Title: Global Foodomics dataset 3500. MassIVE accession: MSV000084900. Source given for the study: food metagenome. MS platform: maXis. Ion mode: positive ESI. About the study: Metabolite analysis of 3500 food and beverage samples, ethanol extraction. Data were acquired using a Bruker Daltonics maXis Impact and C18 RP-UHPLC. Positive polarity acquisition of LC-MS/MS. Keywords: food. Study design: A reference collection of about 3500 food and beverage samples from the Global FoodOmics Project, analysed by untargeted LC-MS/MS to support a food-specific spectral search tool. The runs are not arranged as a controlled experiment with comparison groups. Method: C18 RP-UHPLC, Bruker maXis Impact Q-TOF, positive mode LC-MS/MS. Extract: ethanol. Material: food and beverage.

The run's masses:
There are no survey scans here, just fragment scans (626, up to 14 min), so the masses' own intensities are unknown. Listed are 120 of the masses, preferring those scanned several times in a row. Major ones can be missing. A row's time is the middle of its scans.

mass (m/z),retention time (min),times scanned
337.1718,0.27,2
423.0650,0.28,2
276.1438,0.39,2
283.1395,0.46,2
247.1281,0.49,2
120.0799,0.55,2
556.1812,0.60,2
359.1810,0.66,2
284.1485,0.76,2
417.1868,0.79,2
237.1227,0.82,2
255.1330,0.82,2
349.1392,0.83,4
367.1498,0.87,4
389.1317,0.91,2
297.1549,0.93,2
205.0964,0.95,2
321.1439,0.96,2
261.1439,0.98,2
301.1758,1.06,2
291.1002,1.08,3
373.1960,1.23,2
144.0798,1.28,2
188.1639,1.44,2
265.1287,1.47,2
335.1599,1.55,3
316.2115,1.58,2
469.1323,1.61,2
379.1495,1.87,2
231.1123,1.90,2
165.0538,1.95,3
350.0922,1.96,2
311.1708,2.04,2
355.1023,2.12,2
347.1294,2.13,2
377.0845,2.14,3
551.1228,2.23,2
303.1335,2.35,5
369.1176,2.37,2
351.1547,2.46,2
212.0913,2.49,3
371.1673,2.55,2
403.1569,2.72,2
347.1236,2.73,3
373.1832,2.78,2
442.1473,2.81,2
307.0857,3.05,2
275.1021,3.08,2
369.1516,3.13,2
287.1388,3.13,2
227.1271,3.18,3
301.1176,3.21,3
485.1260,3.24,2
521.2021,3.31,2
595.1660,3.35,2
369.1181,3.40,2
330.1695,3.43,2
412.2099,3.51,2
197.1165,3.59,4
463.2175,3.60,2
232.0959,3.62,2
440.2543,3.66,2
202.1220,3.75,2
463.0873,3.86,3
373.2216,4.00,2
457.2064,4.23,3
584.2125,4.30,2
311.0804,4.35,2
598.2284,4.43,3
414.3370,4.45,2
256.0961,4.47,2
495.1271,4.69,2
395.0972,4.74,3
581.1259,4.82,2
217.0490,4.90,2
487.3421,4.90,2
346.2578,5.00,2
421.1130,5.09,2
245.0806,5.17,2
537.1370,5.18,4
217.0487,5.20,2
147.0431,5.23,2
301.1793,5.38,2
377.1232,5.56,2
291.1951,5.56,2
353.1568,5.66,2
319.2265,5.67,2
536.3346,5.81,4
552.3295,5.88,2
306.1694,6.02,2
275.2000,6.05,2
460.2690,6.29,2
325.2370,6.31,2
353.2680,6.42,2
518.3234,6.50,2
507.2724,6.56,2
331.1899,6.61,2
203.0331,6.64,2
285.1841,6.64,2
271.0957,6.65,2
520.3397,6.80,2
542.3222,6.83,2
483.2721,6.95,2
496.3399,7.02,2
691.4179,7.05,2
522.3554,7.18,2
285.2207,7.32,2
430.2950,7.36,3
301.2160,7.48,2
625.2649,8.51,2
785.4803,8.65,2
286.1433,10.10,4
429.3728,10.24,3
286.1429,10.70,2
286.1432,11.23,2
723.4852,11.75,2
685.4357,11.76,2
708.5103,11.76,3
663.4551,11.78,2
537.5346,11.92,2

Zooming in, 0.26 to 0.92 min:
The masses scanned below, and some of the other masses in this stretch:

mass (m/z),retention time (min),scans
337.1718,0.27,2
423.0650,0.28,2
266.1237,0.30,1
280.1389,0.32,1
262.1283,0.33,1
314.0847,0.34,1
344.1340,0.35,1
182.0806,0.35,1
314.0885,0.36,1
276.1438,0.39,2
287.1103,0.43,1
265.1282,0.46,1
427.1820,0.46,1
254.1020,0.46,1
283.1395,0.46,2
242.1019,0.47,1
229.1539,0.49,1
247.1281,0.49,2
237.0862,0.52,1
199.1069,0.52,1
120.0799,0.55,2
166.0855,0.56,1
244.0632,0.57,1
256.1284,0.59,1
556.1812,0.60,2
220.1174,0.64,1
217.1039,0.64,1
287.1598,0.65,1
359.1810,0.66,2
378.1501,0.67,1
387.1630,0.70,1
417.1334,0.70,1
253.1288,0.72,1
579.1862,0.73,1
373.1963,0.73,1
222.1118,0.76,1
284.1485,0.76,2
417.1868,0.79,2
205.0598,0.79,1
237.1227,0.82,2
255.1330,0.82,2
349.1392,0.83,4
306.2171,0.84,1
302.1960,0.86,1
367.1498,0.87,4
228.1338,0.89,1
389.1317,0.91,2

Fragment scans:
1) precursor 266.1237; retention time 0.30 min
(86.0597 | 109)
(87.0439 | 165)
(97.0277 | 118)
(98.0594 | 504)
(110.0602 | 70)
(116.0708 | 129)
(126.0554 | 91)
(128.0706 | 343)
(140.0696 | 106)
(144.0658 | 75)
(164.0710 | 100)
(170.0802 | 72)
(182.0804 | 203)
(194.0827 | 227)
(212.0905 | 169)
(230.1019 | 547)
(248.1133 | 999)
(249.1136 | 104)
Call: Ion C10H20NO7+, likely [M+H]+ of C10H19NO7; structure open. Class: Carboxylic acids and derivatives.
Candidates for C10H19NO7 [M+H]+, with the chance of each:
  0.30 1-[(3-carboxypropyl)amino]-1-deoxy-fructofuranose, O=C(O)CCCNCC1(O)OC(CO)C(O)C1O
  0.09 O=C(O)CCCNCC1(O)OCC(O)C(O)C1O
  0.06 O=C(O)CCCNC1C(O)OC(CO)C(O)C1O
  0.04 O=C(O)CCCNCC(=O)C(O)C(O)C(O)CO
  0.03 O=C(O)CCCNCC1OC(O)(CO)C(O)C1O
  0.48 not listed
Annotated peaks:
  m/z 86.0597 C4H8NO+
  m/z 87.0439 C4H7O2+
  m/z 97.0277 C5H5O2+
  m/z 98.0594 C5H8NO+
  m/z 110.0602 C6H8NO+
  m/z 116.0708 C5H10NO2+
  m/z 126.0554 C6H8NO2+
  m/z 128.0706 C6H10NO2+
  m/z 140.0696 C7H10NO2+
  m/z 144.0658 C6H10NO3+
  m/z 170.0802 C8H12NO3+
  m/z 182.0804 C9H12NO3+
  m/z 212.0905 C10H14NO4+ (loss of 3 H2O)
  m/z 230.1019 C10H16NO5+ (loss of 2 H2O)
  m/z 248.1133 C10H18NO6+ (loss of H2O)

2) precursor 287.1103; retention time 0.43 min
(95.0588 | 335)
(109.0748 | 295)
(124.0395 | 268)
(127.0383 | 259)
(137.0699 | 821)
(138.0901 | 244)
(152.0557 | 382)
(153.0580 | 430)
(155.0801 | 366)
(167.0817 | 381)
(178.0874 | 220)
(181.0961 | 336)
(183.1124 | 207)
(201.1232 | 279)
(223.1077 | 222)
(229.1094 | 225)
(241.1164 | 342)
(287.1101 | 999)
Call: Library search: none. No confident formula. Small ions: 124.0395 C6H6NO2+.

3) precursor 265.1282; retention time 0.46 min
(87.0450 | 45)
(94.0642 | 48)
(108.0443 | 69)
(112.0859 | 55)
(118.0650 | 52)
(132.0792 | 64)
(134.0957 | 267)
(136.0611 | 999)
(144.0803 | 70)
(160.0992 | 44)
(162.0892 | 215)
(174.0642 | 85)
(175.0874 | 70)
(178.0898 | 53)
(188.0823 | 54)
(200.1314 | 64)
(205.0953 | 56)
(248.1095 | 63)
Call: Tentative composition C12H17N4O3+. Another ion of the same compound would help confirm this.
Annotated peaks:
  m/z 94.0642 C6H8N+
  m/z 108.0443 C6H6NO+
  m/z 112.0859 C5H10N3+
  m/z 118.0650 C8H8N+
  m/z 132.0792 C9H10N+
  m/z 134.0957 C9H12N+
  m/z 136.0611 C7H8N2O+•
  m/z 144.0803 C10H10N+
  m/z 174.0642 C9H8N3O+ (loss of C3H9NO2)
  m/z 205.0953 C11H13N2O2+ (loss of CH4N2O)

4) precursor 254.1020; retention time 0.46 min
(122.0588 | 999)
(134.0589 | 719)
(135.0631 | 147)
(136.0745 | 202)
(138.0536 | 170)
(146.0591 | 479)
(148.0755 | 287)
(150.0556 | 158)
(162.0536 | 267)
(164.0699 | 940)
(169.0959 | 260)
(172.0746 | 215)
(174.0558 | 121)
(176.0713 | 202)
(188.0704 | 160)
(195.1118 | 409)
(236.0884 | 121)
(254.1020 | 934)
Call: Composition C12H16NO5+; not identified further.
Candidates, with the chance of each:
  0.05 O=C(CNc1ccc(O)cc1)C(O)C(O)C(O)CO as [M+H-H2O]+ (in silico)
  0.05 O=Cc1ccc2n1CC1(CC(O)C(CO)O1)OC2 as [M+H]+
  0.90 not listed
Annotated peaks:
  m/z 122.0588 C7H8NO+
  m/z 134.0589 C8H8NO+
  m/z 136.0745 C8H10NO+
  m/z 138.0536 C7H8NO2+
  m/z 146.0591 C9H8NO+
  m/z 148.0755 C9H10NO+
  m/z 162.0536 C9H8NO2+ (loss of C3H8O3)
  m/z 164.0699 C9H10NO2+ (loss of C3H6O3)
  m/z 172.0746 C11H10NO+
  m/z 188.0704 C11H10NO2+
  m/z 254.1020 C12H16NO5+ (precursor)

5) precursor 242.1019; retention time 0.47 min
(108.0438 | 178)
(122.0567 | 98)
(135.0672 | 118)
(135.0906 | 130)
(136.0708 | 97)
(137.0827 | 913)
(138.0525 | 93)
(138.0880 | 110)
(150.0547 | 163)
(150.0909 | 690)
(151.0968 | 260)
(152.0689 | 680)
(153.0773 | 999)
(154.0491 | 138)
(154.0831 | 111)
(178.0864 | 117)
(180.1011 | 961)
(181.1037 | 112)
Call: Ion C11H16NO5+, likely [M+H]+ of C11H15NO5; structure open.
Annotated peaks:
  m/z 108.0438 C6H6NO+
  m/z 135.0672 C8H9NO+•
  m/z 137.0827 C8H11NO+•
  m/z 150.0547 C8H8NO2+ (loss of C3H8O3)
  m/z 150.0909 C9H12NO+ (loss of C2H4O4)
  m/z 152.0689 C8H10NO2+ (loss of C3H6O3)
  m/z 153.0773 C8H11NO2+•
  m/z 154.0491 C7H8NO3+ (loss of C4H8O2)
  m/z 178.0864 C10H12NO2+ (loss of CH2O2 + H2O)
  m/z 180.1011 C10H14NO2+ (loss of CH2O3)

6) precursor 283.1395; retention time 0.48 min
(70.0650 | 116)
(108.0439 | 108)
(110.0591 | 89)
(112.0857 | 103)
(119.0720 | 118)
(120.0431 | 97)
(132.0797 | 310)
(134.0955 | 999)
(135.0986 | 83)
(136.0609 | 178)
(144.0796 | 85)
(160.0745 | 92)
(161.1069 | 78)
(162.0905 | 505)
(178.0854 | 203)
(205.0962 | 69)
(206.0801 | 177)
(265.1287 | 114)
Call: Ion C12H19N4O4+, likely [M+H]+ of C12H18N4O4; structure open. Class: Carboxylic acids and derivatives.
Annotated peaks:
  m/z 70.0650 C4H8N+
  m/z 108.0439 C6H6NO+
  m/z 110.0591 C6H8NO+
  m/z 112.0857 C5H10N3+
  m/z 119.0720 C8H9N+•
  m/z 120.0431 C7H6NO+
  m/z 132.0797 C9H10N+
  m/z 134.0955 C9H12N+
  m/z 136.0609 C4H10NO4+
  m/z 144.0796 C10H10N+
  m/z 160.0745 C10H10NO+
  m/z 161.1069 C10H13N2+
  m/z 162.0905 C10H12NO+
  m/z 178.0854 C10H12NO2+
  m/z 205.0962 C11H13N2O2+ (loss of CH6N2O2)
  m/z 206.0801 C11H12NO3+ (loss of CH7N3O)
  m/z 265.1287 C12H17N4O3+ (loss of H2O)

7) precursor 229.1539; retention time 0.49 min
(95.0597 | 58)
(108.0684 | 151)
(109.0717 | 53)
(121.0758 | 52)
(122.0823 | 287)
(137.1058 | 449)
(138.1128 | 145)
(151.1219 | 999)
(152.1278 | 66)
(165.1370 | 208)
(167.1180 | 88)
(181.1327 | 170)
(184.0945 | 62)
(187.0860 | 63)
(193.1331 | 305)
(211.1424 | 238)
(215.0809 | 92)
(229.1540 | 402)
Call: Ion C11H21N2O3+, likely [M+H]+ of C11H20N2O3; structure open.
Annotated peaks:
  m/z 95.0597 C5H7N2+
  m/z 108.0684 C6H8N2+•
  m/z 121.0758 C7H9N2+
  m/z 122.0823 C7H10N2+•
  m/z 137.1058 C8H13N2+ (loss of C3H8O3)
  m/z 151.1219 C9H15N2+ (loss of C2H6O3)
  m/z 165.1370 C10H17N2+ (loss of CH2O2 + H2O)
  m/z 167.1180 C9H15N2O+ (loss of C2H6O2)
  m/z 181.1327 C10H17N2O+ (loss of CH4O2)
  m/z 184.0945 C9H14NO3+ (loss of C2H7N)
  m/z 193.1331 C11H17N2O+ (loss of 2 H2O)
  m/z 211.1424 C11H19N2O2+ (loss of H2O)
  m/z 229.1540 C11H21N2O3+ (precursor)

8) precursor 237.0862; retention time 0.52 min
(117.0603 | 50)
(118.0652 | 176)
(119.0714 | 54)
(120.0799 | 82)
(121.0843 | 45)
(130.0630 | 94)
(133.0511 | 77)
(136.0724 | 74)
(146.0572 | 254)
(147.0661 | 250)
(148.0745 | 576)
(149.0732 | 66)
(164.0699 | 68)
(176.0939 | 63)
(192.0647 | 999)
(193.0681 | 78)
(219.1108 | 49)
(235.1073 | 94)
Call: Ion C11H13N2O4+, likely [M+H]+ of C11H12N2O4; structure open.
Annotated peaks:
  m/z 118.0652 C8H8N+
  m/z 120.0799 C8H10N+
  m/z 147.0661 C9H9NO+•
  m/z 148.0745 C9H10NO+ (loss of C2H3NO3)
  m/z 164.0699 C9H10NO2+ (loss of C2H3NO2)
  m/z 192.0647 C10H10NO3+ (loss of CH3NO)

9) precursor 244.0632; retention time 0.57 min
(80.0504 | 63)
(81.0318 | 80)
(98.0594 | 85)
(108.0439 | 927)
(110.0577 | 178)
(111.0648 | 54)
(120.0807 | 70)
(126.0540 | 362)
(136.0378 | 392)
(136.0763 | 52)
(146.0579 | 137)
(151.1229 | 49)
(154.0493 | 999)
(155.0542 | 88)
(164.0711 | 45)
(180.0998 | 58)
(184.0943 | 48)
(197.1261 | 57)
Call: Tentative composition C10H14NO4S+.
Candidates for C10H13NO4S [M+H]+, with the chance of each:
  0.16 N-[4-(2-hydroxyethylsulfonyl)phenyl]acetamide, CC(=O)Nc1ccc(S(=O)(=O)CCO)cc1
  0.84 not listed
Annotated peaks:
  m/z 81.0318 C5H5O+
  m/z 98.0594 C5H8NO+
  m/z 108.0439 C6H6NO+
  m/z 120.0807 C8H10N+
  m/z 126.0540 C6H8NO2+
  m/z 136.0378 C7H6NO2+
  m/z 146.0579 C9H8NO+
  m/z 154.0493 C7H8NO3+ (loss of C3H6OS)
  m/z 180.0998 C10H14NO2+ (loss of O2S)
  m/z 184.0943 C9H14NO3+ (loss of COS)

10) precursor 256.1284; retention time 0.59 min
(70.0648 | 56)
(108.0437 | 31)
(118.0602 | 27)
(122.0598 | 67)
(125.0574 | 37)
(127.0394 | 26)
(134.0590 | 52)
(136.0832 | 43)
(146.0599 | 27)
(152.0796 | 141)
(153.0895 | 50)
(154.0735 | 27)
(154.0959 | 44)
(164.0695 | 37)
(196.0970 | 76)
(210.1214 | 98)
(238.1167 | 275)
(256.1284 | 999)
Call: Tentative composition C11H18N3O4+.
Annotated peaks:
  m/z 70.0648 C4H8N+
  m/z 108.0437 C6H6NO+
  m/z 118.0602 C3H8N3O2+
  m/z 122.0598 C7H8NO+
  m/z 125.0574 C5H7N3O+•
  m/z 127.0394 C6H7O3+
  m/z 134.0590 C8H8NO+
  m/z 146.0599 C9H8NO+
  m/z 153.0895 C9H13O2+
  m/z 154.0959 C7H12N3O+
  m/z 164.0695 C9H10NO2+ (loss of C2H8N2O2)
  m/z 196.0970 C10H14NO3+ (loss of CH4N2O)
  m/z 210.1214 C10H16N3O2+ (loss of CH2O2)
  m/z 238.1167 C11H16N3O3+ (loss of H2O)
  m/z 256.1284 C11H18N3O4+ (precursor)

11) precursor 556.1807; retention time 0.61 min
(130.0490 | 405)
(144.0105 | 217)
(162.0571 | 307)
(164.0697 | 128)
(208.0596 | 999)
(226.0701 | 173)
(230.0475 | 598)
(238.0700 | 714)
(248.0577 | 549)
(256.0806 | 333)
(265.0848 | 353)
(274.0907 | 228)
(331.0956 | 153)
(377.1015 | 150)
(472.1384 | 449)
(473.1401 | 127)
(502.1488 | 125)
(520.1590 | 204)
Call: Ion C20H34N3O13S+, likely [M+H]+ of C20H33N3O13S; structure open. Class: Carboxylic acids and derivatives.
Annotated peaks:
  m/z 130.0490 C5H8NO3+
  m/z 144.0105 C5H6NO2S+
  m/z 162.0571 C6H12NO2S+
  m/z 164.0697 C9H10NO2+
  m/z 208.0596 C10H10NO4+
  m/z 226.0701 C10H12NO5+
  m/z 238.0700 C11H12NO5+
  m/z 248.0577 C9H14NO5S+
  m/z 256.0806 C11H14NO6+
  m/z 274.0907 C11H16NO7+
  m/z 502.1488 C20H28N3O10S+ (loss of 3 H2O)
  m/z 520.1590 C20H30N3O11S+ (loss of 2 H2O)

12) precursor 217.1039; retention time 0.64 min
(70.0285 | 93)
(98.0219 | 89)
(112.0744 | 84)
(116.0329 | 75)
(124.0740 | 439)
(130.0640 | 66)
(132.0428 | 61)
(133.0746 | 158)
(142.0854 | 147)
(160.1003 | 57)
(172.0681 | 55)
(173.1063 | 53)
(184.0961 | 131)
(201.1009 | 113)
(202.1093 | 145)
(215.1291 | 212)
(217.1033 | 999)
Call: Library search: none. No confident formula. Small ions: 70.0285 C3H4NO+.

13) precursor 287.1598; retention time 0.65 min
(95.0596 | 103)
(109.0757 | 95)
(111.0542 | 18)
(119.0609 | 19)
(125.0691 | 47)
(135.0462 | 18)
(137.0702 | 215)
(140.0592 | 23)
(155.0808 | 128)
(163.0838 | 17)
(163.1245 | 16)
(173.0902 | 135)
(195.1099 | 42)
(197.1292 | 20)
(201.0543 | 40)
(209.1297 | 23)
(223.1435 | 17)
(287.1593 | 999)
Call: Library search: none. Ranked ion formulas (unconfirmed): C13H23N2O5+, score 0.89. If right, neutral C13H22N2O5, [M+H]+. If C13H23N2O5+: peaks explained: 223.1435 C12H19N2O2+, 173.0902 C7H13N2O3+, 155.0808 C7H11N2O2+, 137.0702 C7H9N2O+, 125.0691 C6H9N2O+, 119.0609 C7H7N2+, 111.0542 C5H7N2O+, 109.0757 C6H9N2+, 95.0596 C5H7N2+.

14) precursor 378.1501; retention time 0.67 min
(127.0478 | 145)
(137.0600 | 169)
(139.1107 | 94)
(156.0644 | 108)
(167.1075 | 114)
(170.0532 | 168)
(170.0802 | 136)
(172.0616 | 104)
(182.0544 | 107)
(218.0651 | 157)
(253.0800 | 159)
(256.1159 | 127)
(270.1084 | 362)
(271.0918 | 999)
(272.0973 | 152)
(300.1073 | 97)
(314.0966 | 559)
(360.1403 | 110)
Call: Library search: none. No confident formula. Small ions: 137.0600 C8H9O2+.

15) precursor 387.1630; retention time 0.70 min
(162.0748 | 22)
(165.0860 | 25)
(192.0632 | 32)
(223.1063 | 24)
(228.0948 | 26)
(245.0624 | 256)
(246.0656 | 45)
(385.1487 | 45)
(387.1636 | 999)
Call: Ion C16H28NaO9+, likely [M+Na]+ of C16H28O9; structure open.

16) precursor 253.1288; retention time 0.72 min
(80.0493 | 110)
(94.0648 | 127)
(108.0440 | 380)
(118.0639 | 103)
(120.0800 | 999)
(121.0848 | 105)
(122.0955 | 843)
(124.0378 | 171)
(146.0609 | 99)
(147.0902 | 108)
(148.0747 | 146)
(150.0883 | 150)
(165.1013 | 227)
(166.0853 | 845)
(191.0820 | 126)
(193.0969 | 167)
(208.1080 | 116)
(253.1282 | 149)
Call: Ion C11H17N4O3+, likely [M+H]+ of C11H16N4O3; structure open.
Annotated peaks:
  m/z 80.0493 C5H6N+
  m/z 94.0648 C6H8N+
  m/z 108.0440 C6H6NO+
  m/z 118.0639 C8H8N+
  m/z 120.0800 C8H10N+
  m/z 122.0955 C8H12N+
  m/z 124.0378 C6H6NO2+
  m/z 147.0902 C9H11N2+
  m/z 148.0747 C9H10NO+
  m/z 150.0883 C7H10N4+•
  m/z 165.1013 C9H13N2O+ (loss of C2H4N2O2)
  m/z 166.0853 C9H12NO2+ (loss of C2H5N3O)
  m/z 193.0969 C10H13N2O2+ (loss of CH4N2O)
  m/z 208.1080 C10H14N3O2+ (loss of CH3NO)
  m/z 253.1282 C11H17N4O3+ (precursor)

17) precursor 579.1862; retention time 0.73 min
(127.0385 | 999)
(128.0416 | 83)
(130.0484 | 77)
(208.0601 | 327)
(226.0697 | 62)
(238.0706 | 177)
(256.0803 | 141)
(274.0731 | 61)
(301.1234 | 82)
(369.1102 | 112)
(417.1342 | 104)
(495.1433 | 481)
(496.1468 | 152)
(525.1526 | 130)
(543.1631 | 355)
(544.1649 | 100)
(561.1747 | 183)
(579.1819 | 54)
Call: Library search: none. Ranked ion formulas (unconfirmed): C32H27N4O7+, score 0.15. Losses from the precursor: H2O to 561.1747, 2 H2O to 543.1631, 3 H2O to 525.1526, C6H10O5 to 417.1342.

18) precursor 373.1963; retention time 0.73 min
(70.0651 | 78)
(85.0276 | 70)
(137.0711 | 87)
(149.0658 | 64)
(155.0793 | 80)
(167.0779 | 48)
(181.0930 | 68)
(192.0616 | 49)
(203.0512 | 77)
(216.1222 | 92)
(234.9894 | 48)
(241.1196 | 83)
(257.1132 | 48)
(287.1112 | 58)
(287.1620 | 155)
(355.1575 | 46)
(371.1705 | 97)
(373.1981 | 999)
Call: Tentative composition C17H29N2O7+. Another ion of the same compound would help confirm this.
Annotated peaks:
  m/z 70.0651 C4H8N+
  m/z 85.0276 C4H5O2+
  m/z 137.0711 C7H9N2O+
  m/z 155.0793 C7H11N2O2+
  m/z 216.1222 C10H18NO4+
  m/z 241.1196 C16H17O2+
  m/z 257.1132 C11H17N2O5+
  m/z 287.1112 C13H19O7+ (loss of C4H10N2)
  m/z 373.1981 C17H29N2O7+ (precursor)

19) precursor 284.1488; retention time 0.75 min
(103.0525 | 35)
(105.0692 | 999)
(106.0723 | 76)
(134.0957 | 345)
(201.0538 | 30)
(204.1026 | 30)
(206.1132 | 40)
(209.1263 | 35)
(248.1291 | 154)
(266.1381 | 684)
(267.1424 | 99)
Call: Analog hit: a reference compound | OCC(O)C(O)C(O)CNCCc1ccccc1 | [M+H]+ | delta +27.9949 | +CO. Ion C14H22NO5+, neutral C14H21NO5. Treat the relationship as a lead only.
Annotated peaks:
  m/z 105.0692 C8H9+
  m/z 134.0957 C9H12N+
  m/z 266.1381 C14H20NO4+ (loss of H2O)

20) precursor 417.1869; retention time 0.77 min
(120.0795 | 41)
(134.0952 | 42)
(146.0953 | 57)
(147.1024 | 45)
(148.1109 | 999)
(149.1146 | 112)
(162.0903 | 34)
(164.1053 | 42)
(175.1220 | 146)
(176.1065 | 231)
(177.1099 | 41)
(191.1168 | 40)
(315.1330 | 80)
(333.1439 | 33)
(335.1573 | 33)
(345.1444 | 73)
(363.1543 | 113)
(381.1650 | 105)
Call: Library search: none. Ranked ion formulas (unconfirmed): C18H29N2O9+, score 0.17. Losses from the precursor: 2 H2O to 381.1650, 3 H2O to 363.1543. Small ions: 148.1109 C10H14N+, 146.0953 C10H12N+.

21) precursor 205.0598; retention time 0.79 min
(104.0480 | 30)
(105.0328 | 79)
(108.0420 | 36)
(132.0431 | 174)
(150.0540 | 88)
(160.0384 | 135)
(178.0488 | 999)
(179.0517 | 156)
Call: Composition C10H9N2O3+; not identified further.
Candidates for C10H8N2O3 [M+H]+, with the chance of each:
  0.05 6,7-dihydroxyisoquinoline-3-carboxamide, NC(=O)c1cc2cc(O)c(O)cc2cn1
  0.05 7,8-dihydroxyisoquinoline-3-carboxamide, NC(=O)c1cc2ccc(O)c(O)c2cn1
  0.03 8-hydroxy-4-oxo-1H-quinoline-2-carboxamide, NC(=O)c1cc(O)c2cccc(O)c2n1 (in silico)
  0.87 not listed
Annotated peaks:
  m/z 105.0328 C7H5O+
  m/z 132.0431 C8H6NO+ (loss of C2H3NO2)
  m/z 150.0540 C8H8NO2+ (loss of C2HNO)
  m/z 160.0384 C9H6NO2+ (loss of CH3NO)
  m/z 178.0488 C9H8NO3+ (loss of HCN)

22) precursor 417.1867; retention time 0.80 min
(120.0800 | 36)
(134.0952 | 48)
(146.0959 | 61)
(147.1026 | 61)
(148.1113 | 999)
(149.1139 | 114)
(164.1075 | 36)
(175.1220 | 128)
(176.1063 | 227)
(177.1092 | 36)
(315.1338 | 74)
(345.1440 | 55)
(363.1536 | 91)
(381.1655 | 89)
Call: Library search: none. No confident formula. Small ions: 148.1113 C10H14N+, 146.0959 C10H12N+.

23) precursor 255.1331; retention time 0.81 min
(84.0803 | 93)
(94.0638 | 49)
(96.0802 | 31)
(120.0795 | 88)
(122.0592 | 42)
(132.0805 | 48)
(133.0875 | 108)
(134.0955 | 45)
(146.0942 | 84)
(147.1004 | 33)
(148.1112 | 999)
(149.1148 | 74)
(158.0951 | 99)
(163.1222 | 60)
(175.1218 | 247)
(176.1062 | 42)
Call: Ion C12H19N2O4+, likely [M+H]+ of C12H18N2O4; structure open.
Annotated peaks:
  m/z 84.0803 C5H10N+
  m/z 94.0638 C6H8N+
  m/z 120.0795 C8H10N+
  m/z 122.0592 C7H8NO+
  m/z 132.0805 C9H10N+
  m/z 133.0875 C9H11N+•
  m/z 134.0955 C9H12N+
  m/z 148.1112 C10H14N+
  m/z 158.0951 C11H12N+
  m/z 163.1222 C10H15N2+ (loss of C2H4O4)
  m/z 175.1218 C11H15N2+ (loss of CH4O4)
  m/z 176.1062 C11H14NO+ (loss of CH5NO3)

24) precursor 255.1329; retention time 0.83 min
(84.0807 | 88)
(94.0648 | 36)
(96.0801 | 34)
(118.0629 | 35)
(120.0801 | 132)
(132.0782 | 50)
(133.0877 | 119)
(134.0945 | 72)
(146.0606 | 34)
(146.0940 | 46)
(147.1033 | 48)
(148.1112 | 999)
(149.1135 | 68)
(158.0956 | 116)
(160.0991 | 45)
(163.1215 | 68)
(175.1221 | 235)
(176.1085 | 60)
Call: Ion C12H19N2O4+, likely [M+H]+ of C12H18N2O4; structure open.
Annotated peaks:
  m/z 84.0807 C5H10N+
  m/z 120.0801 C8H10N+
  m/z 133.0877 C9H11N+•
  m/z 134.0945 C9H12N+
  m/z 148.1112 C10H14N+
  m/z 158.0956 C11H12N+
  m/z 163.1215 C10H15N2+ (loss of C2H4O4)
  m/z 175.1221 C11H15N2+ (loss of CH4O4)

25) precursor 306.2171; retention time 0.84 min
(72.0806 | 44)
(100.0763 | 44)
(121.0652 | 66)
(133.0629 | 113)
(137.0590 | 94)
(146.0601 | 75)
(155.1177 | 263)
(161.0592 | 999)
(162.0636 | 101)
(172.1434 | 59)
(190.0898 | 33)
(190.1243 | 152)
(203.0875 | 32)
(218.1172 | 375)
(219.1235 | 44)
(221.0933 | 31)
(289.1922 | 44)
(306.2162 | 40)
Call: Ion C17H28N3O2+, likely [M+H]+ of C17H27N3O2; structure open.
Candidates for C17H27N3O2 [M+H]+, with the chance of each:
  0.27 COc1ccc(C=CC(=O)NCCCNCCCCN)cc1
  0.07 COc1ccc(C2CC(O)=NCCCNCCCCN2)cc1 (in silico)
  0.06 4-(4-methoxyphenyl)-1,5,9-triazacyclotridecan-2-one, COc1ccc(C2CC(=O)NCCCCNCCCN2)cc1
  0.03 COc1ccc(C=CC(=O)NCCCCNCCCN)cc1 (in silico)
  0.57 not listed
Annotated peaks:
  m/z 72.0806 C4H10N+
  m/z 100.0763 C5H10NO+
  m/z 121.0652 C8H9O+
  m/z 137.0590 C8H9O2+
  m/z 146.0601 C9H8NO+
  m/z 155.1177 C8H15N2O+
  m/z 161.0592 C10H9O2+
  m/z 172.1434 C8H18N3O+
  m/z 218.1172 C13H16NO2+ (loss of C4H12N2)
  m/z 306.2162 C17H28N3O2+ (precursor)

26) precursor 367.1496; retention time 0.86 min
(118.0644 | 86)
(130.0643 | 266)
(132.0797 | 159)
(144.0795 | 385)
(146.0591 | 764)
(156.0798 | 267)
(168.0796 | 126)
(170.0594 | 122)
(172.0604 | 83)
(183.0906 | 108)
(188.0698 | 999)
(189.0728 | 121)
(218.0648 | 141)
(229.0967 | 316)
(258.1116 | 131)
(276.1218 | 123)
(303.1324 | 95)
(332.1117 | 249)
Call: 1-beta-D-Glucopyranosyl-L-tryptophan, C17H22N2O7, [M+H]+, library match (level 2). SMILES NC(Cc1cn(C2OC(CO)C(O)C(O)C2O)c2ccccc12)C(=O)O. (Nucleosides, nucleotides, and analogues > Nucleoside and nucleotide analogues).
Annotated peaks:
  m/z 118.0644 C8H8N+
  m/z 130.0643 C9H8N+ indolylmethyl (quinolinium)
  m/z 132.0797 C9H10N+
  m/z 144.0795 C10H10N+
  m/z 146.0591 C9H8NO+
  m/z 156.0798 C11H10N+
  m/z 168.0796 C12H10N+
  m/z 170.0594 C11H8NO+
  m/z 172.0604 C7H10NO4+
  m/z 183.0906 C12H11N2+
  m/z 188.0698 C11H10NO2+
  m/z 218.0648 C8H12NO6+
  m/z 229.0967 C13H13N2O2+
  m/z 258.1116 C15H16NO3+
  m/z 276.1218 C15H18NO4+ (loss of C2H5NO3)
  m/z 303.1324 C16H19N2O4+ (loss of CH2O2 + H2O)
  m/z 332.1117 C17H18NO6+ (loss of H2O + NH3)

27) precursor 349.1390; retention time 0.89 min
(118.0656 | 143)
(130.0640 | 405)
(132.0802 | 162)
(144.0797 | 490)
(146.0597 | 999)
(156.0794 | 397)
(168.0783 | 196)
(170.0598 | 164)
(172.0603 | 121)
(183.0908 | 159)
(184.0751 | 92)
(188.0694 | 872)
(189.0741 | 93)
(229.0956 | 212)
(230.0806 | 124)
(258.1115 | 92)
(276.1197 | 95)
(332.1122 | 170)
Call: Appears at about the same time as scan 26, and together they fit one molecule, C17H22N2O7, as [M+H]+ there and [M+H-H2O]+ here. The ion is then C17H21N2O6+.
Annotated peaks:
  m/z 118.0656 C8H8N+
  m/z 130.0640 C9H8N+
  m/z 132.0802 C9H10N+
  m/z 144.0797 C10H10N+
  m/z 146.0597 C9H8NO+
  m/z 156.0794 C11H10N+
  m/z 168.0783 C9H12O3+•
  m/z 170.0598 C11H8NO+
  m/z 172.0603 C7H10NO4+
  m/z 183.0908 C12H11N2+
  m/z 184.0751 C12H10NO+
  m/z 188.0694 C11H10NO2+
  m/z 229.0956 C13H13N2O2+
  m/z 230.0806 C13H12NO3+
  m/z 258.1115 C15H16NO3+ (loss of C2H5NO3)
  m/z 276.1197 C15H18NO4+ (loss of C2H3NO2)
  m/z 332.1122 C17H18NO6+ (loss of NH3)

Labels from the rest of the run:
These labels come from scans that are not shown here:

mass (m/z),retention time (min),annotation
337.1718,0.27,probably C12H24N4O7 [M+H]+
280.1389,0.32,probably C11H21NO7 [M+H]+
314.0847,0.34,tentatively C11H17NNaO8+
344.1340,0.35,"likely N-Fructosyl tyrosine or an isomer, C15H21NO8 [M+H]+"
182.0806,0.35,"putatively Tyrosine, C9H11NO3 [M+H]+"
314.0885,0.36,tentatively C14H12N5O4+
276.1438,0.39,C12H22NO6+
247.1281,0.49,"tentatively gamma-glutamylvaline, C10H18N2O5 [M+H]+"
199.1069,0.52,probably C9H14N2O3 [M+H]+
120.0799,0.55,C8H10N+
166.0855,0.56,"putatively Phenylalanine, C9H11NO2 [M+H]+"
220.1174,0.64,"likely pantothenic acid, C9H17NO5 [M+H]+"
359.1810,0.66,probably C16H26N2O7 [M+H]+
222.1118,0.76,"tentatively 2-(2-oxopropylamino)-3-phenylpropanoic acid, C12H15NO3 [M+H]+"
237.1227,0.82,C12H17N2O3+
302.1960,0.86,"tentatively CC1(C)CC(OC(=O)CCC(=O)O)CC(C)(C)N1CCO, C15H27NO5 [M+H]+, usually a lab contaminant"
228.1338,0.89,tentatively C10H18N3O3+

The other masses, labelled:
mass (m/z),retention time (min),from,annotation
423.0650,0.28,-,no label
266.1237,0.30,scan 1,probably C10H19NO7 [M+H]+
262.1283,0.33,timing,probably [M+H-H2O]+ of the molecule that gives 280.1389 (C11H21NO7)
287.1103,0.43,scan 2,no label
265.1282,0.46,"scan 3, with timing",probably [M+H-H2O]+ of the molecule that gives 283.1395 (C12H18N4O4)
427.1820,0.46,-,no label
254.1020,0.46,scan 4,C12H16NO5+
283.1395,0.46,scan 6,probably C12H18N4O4 [M+H]+
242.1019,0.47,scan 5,probably C11H15NO5 [M+H]+
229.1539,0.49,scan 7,probably C11H20N2O3 [M+H]+
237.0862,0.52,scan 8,probably C11H12N2O4 [M+H]+
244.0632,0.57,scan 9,tentatively C10H14NO4S+
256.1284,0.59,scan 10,tentatively C11H18N3O4+
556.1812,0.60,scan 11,probably C20H33N3O13S [M+H]+
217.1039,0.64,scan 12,no label
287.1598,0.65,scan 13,no label
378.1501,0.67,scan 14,no label
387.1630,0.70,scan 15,probably C16H28O9 [M+Na]+
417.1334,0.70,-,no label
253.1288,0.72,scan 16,probably C11H16N4O3 [M+H]+
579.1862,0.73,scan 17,no label
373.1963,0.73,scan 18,tentatively C17H29N2O7+
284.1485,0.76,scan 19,probably C14H21NO5 [M+H]+
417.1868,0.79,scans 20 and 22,no label
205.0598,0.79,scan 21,C10H9N2O3+
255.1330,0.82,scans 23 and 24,probably C12H18N2O4 [M+H]+
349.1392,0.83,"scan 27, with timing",probably [M+H-H2O]+ of the molecule that gives 367.1498 (putatively 1-beta-D-Glucopyranosyl-L-tryptophan)
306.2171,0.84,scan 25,probably C17H27N3O2 [M+H]+
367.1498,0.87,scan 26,"putatively 1-beta-D-Glucopyranosyl-L-tryptophan, C17H22N2O7 [M+H]+"
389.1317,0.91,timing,probably [M+Na]+ of the molecule that gives 367.1498 (putatively 1-beta-D-Glucopyranosyl-L-tryptophan)

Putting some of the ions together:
- At 0.32 min, 2 masses probably come from one molecule, C11H21NO7: 280.1389 [M+H]+ and 262.1283 [M+H-H2O]+.
- At 0.46 min, 2 masses probably come from one molecule, C12H18N4O4: 283.1395 [M+H]+ and 265.1282 [M+H-H2O]+.
- At 0.87 min, 3 masses probably come from one molecule, putatively 1-beta-D-Glucopyranosyl-L-tryptophan (C17H22N2O7): 367.1498 [M+H]+, 389.1317 [M+Na]+ and 349.1392 [M+H-H2O]+.